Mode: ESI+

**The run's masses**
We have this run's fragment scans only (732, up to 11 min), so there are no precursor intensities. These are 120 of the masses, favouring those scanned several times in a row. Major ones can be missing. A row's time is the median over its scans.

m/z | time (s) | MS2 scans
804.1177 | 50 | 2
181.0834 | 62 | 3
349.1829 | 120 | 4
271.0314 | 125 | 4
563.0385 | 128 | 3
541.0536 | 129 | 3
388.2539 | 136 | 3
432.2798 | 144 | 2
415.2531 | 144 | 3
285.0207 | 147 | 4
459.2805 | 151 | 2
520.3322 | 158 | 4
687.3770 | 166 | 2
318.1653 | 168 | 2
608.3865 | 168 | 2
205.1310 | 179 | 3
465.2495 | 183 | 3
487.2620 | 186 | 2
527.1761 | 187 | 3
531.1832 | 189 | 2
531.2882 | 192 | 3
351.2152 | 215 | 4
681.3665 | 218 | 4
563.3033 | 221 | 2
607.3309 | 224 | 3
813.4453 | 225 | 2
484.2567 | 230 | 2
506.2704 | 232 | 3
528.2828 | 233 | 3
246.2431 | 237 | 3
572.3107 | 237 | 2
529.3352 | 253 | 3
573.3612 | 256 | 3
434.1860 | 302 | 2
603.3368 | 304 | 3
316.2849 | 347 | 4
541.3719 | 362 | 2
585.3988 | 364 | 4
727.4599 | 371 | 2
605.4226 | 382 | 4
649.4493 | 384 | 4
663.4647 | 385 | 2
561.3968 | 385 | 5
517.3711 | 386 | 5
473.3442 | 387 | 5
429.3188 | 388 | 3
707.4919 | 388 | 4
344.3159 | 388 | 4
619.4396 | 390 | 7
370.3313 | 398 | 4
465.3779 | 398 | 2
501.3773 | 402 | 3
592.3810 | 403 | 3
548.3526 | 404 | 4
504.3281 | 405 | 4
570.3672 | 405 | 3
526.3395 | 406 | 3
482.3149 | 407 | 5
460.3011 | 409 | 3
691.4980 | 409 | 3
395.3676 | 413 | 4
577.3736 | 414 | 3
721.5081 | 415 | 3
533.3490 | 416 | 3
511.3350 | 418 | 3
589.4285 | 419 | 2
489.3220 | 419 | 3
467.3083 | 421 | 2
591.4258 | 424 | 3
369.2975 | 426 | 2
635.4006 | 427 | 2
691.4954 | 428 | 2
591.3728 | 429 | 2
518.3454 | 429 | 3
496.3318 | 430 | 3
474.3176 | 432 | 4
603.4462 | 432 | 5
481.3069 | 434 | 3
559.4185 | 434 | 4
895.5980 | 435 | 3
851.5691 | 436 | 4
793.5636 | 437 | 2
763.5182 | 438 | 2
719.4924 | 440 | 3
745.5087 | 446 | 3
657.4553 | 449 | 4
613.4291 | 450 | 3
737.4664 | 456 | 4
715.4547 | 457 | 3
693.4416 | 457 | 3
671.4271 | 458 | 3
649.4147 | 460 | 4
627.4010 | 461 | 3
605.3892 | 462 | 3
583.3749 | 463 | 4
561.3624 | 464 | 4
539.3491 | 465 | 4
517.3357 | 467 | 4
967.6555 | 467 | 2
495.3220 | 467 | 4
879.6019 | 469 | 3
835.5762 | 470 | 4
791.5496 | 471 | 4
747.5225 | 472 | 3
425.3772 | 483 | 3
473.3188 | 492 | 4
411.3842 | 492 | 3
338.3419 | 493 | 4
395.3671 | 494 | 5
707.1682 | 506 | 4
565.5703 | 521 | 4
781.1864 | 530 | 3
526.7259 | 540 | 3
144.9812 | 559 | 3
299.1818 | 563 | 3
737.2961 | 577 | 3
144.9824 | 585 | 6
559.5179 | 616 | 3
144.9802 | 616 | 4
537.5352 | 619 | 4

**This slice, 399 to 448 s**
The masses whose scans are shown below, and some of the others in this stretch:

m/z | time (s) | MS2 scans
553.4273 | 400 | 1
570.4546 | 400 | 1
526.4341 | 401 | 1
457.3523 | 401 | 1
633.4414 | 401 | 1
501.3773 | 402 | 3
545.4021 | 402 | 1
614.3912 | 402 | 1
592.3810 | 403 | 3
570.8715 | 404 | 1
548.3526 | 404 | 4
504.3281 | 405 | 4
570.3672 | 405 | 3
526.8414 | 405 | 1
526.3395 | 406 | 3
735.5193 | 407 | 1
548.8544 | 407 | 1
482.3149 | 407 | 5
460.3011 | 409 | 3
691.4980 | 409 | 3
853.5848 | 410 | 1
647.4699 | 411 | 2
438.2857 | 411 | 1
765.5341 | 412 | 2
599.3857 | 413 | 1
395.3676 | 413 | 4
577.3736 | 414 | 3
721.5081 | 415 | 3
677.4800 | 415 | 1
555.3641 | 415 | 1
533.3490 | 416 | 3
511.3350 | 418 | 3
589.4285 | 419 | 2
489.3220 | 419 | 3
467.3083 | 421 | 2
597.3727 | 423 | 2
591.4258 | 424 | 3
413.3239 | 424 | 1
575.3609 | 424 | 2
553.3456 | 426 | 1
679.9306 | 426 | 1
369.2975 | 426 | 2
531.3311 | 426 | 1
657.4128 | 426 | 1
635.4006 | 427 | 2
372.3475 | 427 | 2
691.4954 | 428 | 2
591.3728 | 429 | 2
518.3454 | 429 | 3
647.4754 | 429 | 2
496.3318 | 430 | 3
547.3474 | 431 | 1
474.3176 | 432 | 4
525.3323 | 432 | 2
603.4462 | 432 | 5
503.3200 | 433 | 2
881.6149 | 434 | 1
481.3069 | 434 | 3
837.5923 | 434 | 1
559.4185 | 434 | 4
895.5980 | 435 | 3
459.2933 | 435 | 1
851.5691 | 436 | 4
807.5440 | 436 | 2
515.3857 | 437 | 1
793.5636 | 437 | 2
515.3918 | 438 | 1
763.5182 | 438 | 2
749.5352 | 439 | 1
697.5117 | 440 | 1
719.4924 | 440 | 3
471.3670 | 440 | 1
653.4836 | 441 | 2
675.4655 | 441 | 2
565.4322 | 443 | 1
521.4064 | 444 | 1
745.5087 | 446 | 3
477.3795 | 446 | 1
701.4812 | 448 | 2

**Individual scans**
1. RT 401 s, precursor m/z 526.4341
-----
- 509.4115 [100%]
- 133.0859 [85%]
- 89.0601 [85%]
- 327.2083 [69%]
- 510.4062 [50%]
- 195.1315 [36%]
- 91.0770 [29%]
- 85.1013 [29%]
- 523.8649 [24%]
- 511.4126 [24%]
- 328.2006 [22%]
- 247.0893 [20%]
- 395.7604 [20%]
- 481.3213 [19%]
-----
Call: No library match. No formula scored well. Low-mass fragments fit 133.0859 C6H13O3+, 89.0601 C4H9O2+, 85.1013 C6H13+. Commonly read as 133.0859 (polyethylene glycol unit), 89.0601 (polyethylene glycol unit), though other structures fit.

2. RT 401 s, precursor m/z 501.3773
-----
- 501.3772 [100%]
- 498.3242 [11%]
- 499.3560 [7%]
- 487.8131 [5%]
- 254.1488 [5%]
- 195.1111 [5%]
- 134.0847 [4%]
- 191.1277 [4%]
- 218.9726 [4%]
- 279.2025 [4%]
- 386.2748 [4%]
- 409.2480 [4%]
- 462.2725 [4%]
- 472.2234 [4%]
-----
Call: Tentative composition C26H54NaO7+. This scan alone may not settle the call.

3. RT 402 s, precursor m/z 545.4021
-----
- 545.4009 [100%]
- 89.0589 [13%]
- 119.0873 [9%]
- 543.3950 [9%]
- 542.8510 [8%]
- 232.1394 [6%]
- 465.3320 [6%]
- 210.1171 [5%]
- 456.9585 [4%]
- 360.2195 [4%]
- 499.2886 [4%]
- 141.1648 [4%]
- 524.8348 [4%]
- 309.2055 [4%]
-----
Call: Tentative composition C30H57O8+. This scan alone may not settle the call.

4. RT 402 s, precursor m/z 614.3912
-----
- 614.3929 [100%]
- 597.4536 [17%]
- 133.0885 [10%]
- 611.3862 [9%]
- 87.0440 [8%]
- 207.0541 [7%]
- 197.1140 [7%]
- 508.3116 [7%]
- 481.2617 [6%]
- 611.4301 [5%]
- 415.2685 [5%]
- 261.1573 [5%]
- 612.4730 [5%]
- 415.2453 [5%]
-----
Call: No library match. No formula scored well. Low-mass fragments fit 87.0440 C4H7O2+.

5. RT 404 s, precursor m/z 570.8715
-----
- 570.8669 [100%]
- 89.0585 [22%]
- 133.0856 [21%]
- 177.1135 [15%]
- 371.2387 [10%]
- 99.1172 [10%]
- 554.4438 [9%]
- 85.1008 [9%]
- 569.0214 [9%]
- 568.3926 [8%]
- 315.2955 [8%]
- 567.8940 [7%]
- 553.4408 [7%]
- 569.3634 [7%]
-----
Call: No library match. No formula scored well. Low-mass fragments fit 133.0856 C6H13O3+, 99.1172 C7H15+, 85.1008 C6H13+. Commonly read as 133.0856 (polyethylene glycol unit), though other structures fit.

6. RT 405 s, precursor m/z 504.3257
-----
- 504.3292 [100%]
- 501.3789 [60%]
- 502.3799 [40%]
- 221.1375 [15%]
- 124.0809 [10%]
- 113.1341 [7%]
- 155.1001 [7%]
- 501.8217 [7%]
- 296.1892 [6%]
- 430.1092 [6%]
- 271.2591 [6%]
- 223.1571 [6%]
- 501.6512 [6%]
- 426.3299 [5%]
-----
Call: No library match. No formula scored well.

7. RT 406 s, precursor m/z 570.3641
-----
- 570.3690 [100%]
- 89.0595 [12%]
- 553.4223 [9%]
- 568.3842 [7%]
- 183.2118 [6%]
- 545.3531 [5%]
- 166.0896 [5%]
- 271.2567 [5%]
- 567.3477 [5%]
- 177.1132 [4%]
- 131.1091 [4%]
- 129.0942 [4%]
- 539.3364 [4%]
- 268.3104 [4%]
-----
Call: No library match. No formula scored well. Low-mass fragments fit 89.0595 C4H9O2+. Commonly read as 89.0595 (polyethylene glycol unit), though other structures fit.

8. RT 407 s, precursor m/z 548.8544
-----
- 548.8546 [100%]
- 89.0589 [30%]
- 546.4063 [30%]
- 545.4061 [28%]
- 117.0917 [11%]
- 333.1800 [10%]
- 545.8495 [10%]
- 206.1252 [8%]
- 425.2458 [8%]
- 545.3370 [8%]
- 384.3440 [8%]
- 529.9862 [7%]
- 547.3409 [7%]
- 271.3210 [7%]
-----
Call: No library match. No formula scored well. Low-mass fragments fit 89.0589 C4H9O2+. Commonly read as 89.0589 (polyethylene glycol unit), though other structures fit.

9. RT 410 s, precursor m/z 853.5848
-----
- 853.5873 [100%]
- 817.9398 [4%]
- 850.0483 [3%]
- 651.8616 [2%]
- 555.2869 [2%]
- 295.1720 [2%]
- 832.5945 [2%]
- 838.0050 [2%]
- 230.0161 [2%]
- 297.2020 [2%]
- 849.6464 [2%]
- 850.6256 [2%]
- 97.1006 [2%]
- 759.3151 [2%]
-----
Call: Tentative composition C42H86NaO15+. Another ion of the same compound would help confirm this.

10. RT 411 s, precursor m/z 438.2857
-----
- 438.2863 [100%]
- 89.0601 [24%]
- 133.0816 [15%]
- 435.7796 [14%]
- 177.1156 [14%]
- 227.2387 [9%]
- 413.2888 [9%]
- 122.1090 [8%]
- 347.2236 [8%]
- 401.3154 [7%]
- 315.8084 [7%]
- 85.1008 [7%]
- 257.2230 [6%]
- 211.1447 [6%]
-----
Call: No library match. No formula scored well. Low-mass fragments fit 89.0601 C4H9O2+, 85.1008 C6H13+. Commonly read as 89.0601 (polyethylene glycol unit), though other structures fit.

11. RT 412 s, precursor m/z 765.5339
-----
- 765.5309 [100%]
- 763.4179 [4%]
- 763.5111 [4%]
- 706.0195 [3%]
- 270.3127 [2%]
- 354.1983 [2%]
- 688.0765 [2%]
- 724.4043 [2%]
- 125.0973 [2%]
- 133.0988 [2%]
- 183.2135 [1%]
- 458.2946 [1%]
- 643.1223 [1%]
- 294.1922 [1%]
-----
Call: Tentative composition C38H78NaO13+. Another ion of the same compound would help confirm this.

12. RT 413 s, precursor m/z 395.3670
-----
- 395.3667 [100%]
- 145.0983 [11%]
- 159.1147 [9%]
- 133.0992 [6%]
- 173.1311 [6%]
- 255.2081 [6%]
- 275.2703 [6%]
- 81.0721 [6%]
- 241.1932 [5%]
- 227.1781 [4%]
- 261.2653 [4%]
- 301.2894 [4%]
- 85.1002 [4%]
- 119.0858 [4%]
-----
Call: Tentative composition C29H47+.

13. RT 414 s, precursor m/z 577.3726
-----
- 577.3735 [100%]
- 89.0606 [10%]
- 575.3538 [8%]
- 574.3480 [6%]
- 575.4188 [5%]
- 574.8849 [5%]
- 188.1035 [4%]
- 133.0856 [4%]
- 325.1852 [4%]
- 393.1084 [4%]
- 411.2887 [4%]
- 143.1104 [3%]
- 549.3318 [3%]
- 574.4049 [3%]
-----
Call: Tentative composition C33H53O8+. This scan alone may not settle the call.

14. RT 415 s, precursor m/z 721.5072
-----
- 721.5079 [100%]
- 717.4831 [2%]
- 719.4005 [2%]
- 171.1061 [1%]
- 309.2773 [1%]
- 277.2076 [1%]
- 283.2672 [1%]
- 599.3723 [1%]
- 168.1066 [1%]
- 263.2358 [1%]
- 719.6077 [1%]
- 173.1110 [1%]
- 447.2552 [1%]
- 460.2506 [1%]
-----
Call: Tentative composition C36H74NaO12+. Another ion of the same compound would help confirm this.

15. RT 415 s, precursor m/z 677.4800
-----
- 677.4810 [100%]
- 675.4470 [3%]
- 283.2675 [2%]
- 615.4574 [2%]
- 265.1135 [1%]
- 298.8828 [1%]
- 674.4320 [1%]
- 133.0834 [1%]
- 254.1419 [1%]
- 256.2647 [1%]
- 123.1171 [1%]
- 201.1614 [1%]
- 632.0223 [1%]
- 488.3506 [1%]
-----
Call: The ion is C34H70NaO11+. Another ion of the same compound would help confirm this.

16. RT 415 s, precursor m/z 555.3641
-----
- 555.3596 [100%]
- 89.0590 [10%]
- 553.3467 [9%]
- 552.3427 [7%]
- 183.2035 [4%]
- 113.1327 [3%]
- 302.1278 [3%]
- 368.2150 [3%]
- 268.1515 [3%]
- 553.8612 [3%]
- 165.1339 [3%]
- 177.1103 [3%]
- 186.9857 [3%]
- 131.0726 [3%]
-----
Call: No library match. No formula scored well. Low-mass fragments fit 113.1327 C8H17+, 89.0590 C4H9O2+. Commonly read as 89.0590 (polyethylene glycol unit), though other structures fit.

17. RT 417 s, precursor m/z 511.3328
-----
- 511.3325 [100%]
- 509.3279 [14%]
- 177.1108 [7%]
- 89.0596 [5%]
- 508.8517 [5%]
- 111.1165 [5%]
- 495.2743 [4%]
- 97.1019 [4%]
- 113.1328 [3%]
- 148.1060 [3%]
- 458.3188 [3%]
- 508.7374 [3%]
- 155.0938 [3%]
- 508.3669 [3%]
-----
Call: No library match. No formula scored well. Low-mass fragments fit 113.1328 C8H17+, 111.1165 C8H15+, 89.0596 C4H9O2+. Commonly read as 89.0596 (polyethylene glycol unit), though other structures fit.

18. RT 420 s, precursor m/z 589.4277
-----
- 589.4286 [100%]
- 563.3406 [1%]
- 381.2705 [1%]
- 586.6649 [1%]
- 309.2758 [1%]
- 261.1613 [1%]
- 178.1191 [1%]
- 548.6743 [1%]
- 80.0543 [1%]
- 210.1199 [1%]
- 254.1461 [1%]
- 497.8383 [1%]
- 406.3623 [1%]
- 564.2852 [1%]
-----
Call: Tentative composition C30H62NaO9+. Another ion of the same compound would help confirm this.

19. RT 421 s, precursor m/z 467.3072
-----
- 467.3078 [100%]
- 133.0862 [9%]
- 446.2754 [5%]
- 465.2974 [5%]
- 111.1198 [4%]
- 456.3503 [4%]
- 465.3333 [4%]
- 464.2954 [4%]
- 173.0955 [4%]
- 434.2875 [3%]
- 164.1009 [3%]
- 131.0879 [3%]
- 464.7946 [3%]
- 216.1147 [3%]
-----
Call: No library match. No formula scored well. Low-mass fragments fit 133.0862 C6H13O3+. Commonly read as 133.0862 (polyethylene glycol unit), though other structures fit.

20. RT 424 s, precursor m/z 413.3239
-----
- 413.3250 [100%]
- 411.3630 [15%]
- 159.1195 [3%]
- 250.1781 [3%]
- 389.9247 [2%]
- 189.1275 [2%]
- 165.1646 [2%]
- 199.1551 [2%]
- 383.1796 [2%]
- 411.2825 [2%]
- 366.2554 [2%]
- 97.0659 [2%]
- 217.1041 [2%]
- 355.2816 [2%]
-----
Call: Tentative composition C22H46NaO5+. Another ion of the same compound would help confirm this.

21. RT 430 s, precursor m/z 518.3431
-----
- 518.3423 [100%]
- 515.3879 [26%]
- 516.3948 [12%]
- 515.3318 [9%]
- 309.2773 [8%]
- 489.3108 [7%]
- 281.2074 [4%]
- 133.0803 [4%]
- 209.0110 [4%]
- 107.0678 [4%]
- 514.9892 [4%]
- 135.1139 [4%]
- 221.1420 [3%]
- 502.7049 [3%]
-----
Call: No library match. No formula scored well.

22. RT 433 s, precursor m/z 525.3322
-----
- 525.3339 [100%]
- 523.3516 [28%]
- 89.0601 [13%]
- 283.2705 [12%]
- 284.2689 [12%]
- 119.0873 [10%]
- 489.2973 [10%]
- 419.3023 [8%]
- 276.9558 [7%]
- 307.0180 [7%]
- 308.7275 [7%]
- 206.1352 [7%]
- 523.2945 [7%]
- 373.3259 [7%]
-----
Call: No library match. No formula scored well. Low-mass fragments fit 89.0601 C4H9O2+. Commonly read as 89.0601 (polyethylene glycol unit), though other structures fit.

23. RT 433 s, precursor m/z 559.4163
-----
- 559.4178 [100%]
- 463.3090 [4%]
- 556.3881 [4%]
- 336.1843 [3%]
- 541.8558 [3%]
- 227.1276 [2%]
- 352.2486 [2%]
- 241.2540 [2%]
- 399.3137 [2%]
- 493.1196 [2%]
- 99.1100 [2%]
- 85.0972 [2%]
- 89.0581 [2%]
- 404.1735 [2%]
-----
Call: Tentative composition C29H60NaO8+. This scan alone may not settle the call.

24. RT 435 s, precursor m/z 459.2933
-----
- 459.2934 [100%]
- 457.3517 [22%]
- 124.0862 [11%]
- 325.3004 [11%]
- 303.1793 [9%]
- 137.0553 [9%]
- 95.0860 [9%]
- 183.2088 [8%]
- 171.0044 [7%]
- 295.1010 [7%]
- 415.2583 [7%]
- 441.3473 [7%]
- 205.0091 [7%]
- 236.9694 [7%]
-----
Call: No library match. No formula scored well. Low-mass fragments fit 124.0862 C6H10N3+, 95.0860 C7H11+.

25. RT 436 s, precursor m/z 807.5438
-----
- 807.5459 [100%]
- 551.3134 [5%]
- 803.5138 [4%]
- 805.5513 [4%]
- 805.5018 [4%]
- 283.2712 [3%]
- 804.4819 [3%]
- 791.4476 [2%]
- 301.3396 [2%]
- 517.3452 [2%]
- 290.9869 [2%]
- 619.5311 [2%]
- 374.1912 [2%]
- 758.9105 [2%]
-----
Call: Tentative composition C40H80NaO14+. Another ion of the same compound would help confirm this.

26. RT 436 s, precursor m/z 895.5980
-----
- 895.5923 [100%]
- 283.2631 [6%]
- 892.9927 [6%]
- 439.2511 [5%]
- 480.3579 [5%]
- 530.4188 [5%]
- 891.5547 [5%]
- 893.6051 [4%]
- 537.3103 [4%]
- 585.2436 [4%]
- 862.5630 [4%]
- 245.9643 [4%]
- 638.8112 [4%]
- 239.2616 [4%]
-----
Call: Tentative composition C44H88NaO16+. Another ion of the same compound would help confirm this.

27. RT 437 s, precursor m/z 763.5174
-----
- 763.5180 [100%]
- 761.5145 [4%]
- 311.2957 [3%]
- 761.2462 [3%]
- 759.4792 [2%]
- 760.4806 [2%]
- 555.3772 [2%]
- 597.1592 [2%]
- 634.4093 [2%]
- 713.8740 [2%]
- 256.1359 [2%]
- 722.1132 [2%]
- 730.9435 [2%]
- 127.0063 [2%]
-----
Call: Tentative composition C38H76NaO13+. Another ion of the same compound would help confirm this.

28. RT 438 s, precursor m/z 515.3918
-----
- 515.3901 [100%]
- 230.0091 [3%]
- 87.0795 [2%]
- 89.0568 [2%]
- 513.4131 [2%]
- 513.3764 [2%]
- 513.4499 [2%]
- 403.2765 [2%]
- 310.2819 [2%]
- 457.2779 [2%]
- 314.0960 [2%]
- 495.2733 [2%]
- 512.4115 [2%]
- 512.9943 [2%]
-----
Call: Tentative composition C27H56NaO7+. This scan alone may not settle the call.

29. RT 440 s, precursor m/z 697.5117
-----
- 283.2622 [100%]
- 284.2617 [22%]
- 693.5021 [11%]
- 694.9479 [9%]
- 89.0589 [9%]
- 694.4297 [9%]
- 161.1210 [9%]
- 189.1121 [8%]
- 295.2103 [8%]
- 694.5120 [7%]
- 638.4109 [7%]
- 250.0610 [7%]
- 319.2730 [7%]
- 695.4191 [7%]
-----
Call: Tentative composition C36H73O12+. This scan alone may not settle the call.
Peak formulas, by exact mass:
89.0589 C4H9O2+
189.1121 C9H17O4+
283.2622 C18H35O2+
295.2103 C14H31O6+

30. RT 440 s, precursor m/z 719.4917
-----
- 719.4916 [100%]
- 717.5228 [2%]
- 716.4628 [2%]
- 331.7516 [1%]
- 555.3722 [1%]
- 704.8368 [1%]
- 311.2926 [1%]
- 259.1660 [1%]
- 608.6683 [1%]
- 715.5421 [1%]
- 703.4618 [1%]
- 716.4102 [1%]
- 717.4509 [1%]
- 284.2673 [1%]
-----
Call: Tentative composition C36H72NaO12+. This scan alone may not settle the call.

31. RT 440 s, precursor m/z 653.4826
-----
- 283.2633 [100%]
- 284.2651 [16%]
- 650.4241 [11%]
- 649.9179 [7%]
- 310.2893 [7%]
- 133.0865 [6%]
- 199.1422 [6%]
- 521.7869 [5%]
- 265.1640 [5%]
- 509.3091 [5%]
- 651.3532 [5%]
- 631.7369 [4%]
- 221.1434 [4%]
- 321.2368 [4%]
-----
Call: Tentative composition C34H69O11+.
Peak formulas, by exact mass:
133.0865 C6H13O3+
265.1640 C12H25O6+
283.2633 C18H35O2+

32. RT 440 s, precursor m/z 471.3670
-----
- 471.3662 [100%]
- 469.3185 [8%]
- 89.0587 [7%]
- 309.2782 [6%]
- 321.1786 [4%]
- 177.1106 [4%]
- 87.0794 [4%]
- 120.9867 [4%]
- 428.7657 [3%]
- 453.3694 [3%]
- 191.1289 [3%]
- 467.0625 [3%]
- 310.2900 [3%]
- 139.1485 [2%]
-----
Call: Tentative composition C27H51O6+. This scan alone may not settle the call.

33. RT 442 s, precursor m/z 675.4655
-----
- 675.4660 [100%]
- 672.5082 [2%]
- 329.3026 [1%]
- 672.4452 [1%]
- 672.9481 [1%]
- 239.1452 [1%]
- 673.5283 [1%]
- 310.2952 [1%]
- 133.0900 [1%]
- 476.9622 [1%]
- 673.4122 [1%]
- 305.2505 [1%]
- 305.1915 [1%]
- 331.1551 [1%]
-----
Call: Tentative composition C34H68NaO11+. This scan alone may not settle the call.

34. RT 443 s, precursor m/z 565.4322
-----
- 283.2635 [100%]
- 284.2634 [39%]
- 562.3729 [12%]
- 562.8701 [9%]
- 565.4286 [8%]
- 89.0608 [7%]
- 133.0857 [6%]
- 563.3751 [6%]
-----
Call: Tentative composition C30H61O9+. This scan alone may not settle the call.
Peak formulas, by exact mass:
133.0857 C6H13O3+
283.2635 C18H35O2+
565.4286 C30H61O9+ (precursor)

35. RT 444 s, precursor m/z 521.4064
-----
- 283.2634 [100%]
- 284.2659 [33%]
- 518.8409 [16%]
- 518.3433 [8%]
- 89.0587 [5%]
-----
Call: [M+H]+ of C28H56O8; a weak lead is CCCCCCCCCCCCCCCC(=O)OCCOCCOCCOCCOCCOCCO or something close to it. Class: Fatty Acyls.
Peak formulas, by exact mass:
283.2634 C18H35O2+

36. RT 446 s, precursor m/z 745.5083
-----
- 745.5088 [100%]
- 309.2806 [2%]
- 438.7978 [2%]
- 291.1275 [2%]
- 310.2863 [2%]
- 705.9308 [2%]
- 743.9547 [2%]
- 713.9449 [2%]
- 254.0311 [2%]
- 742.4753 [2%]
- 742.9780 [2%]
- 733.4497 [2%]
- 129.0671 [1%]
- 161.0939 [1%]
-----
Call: The ion is C38H74NaO12+. This scan alone may not settle the call.

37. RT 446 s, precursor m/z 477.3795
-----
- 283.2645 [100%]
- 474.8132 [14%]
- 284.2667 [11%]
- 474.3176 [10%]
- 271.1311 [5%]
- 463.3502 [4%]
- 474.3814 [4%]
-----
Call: Tentative composition C26H53O7+. This scan alone may not settle the call.

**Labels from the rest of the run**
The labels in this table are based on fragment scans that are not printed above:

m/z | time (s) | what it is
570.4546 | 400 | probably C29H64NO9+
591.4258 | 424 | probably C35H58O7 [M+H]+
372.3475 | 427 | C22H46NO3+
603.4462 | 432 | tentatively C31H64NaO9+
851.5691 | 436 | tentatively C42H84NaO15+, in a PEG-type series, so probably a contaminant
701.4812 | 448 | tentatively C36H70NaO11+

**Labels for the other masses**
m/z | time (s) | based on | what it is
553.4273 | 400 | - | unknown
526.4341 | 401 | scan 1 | unknown
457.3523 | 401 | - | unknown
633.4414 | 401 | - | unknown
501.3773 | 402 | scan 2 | tentatively C26H54NaO7+
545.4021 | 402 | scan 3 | tentatively C30H57O8+
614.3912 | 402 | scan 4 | unknown
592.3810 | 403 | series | likely a PEG-type polymer or detergent, in a series 44.026 Da apart in neutral mass
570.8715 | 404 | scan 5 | unknown
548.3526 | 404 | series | likely a PEG-type polymer or detergent, in a series 44.026 Da apart in neutral mass
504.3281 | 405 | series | likely a PEG-type polymer or detergent, in a series 44.026 Da apart in neutral mass
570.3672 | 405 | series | likely a PEG-type polymer or detergent, in a series 44.026 Da apart in neutral mass
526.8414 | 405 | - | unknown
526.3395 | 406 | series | likely a PEG-type polymer or detergent, in a series 44.026 Da apart in neutral mass
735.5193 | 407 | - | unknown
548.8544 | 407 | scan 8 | unknown
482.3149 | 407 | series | likely a PEG-type polymer or detergent, in a series 44.026 Da apart in neutral mass
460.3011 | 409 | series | likely a PEG-type polymer or detergent, in a series 44.026 Da apart in neutral mass
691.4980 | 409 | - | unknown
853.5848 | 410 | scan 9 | tentatively C42H86NaO15+
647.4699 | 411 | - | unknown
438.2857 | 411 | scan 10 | unknown
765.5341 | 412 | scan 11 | tentatively C38H78NaO13+
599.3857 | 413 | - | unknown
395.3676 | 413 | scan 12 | tentatively C29H47+
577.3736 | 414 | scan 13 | tentatively C33H53O8+
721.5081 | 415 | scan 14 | tentatively C36H74NaO12+
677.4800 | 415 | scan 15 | probably C34H70NaO11+
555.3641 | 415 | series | likely a PEG-type polymer or detergent, in a series 44.026 Da apart in neutral mass
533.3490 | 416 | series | likely a PEG-type polymer or detergent, in a series 44.026 Da apart in neutral mass
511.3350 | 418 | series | likely a PEG-type polymer or detergent, in a series 44.026 Da apart in neutral mass
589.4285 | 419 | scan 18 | tentatively C30H62NaO9+
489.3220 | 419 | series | likely a PEG-type polymer or detergent, in a series 44.026 Da apart in neutral mass
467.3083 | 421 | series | likely a PEG-type polymer or detergent, in a series 44.026 Da apart in neutral mass
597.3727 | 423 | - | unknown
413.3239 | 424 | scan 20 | tentatively C22H46NaO5+
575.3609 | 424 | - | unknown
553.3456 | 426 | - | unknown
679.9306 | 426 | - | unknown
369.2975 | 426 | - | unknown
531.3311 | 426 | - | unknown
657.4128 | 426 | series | likely a PEG-type polymer or detergent, in a series 44.026 Da apart in neutral mass
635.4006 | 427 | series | likely a PEG-type polymer or detergent, in a series 44.026 Da apart in neutral mass
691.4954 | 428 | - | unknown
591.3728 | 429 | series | likely a PEG-type polymer or detergent, in a series 44.026 Da apart in neutral mass
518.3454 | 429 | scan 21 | unknown
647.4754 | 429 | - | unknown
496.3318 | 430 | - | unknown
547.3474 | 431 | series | likely a PEG-type polymer or detergent, in a series 44.026 Da apart in neutral mass
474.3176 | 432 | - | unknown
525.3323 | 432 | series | likely a PEG-type polymer or detergent, in a series 44.026 Da apart in neutral mass
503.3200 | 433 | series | likely a PEG-type polymer or detergent, in a series 44.026 Da apart in neutral mass
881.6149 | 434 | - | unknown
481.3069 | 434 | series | likely a PEG-type polymer or detergent, in a series 44.026 Da apart in neutral mass
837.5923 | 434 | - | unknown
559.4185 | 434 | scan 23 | tentatively C29H60NaO8+
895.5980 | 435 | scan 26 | tentatively C44H88NaO16+, in a PEG-type series, so probably a contaminant
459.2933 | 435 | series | likely a PEG-type polymer or detergent, in a series 44.026 Da apart in neutral mass
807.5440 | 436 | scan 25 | tentatively C40H80NaO14+, in a PEG-type series, so probably a contaminant
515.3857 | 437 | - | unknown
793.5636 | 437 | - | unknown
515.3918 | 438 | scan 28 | tentatively C27H56NaO7+
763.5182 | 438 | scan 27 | tentatively C38H76NaO13+, in a PEG-type series, so probably a contaminant
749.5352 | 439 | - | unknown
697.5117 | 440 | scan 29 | tentatively C36H73O12+
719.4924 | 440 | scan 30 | tentatively C36H72NaO12+, in a PEG-type series, so probably a contaminant
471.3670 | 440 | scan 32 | tentatively C27H51O6+
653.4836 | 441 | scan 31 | tentatively C34H69O11+
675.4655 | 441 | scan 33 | tentatively C34H68NaO11+, in a PEG-type series, so probably a contaminant
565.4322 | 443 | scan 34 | tentatively C30H61O9+
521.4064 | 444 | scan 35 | tentatively CCCCCCCCCCCCCCCC(=O)OCCOCCOCCOCCOCCOCCO or an isomer, C28H56O8 [M+H]+, usually a lab contaminant
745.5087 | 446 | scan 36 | probably C38H74NaO12+
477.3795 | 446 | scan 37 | tentatively C26H53O7+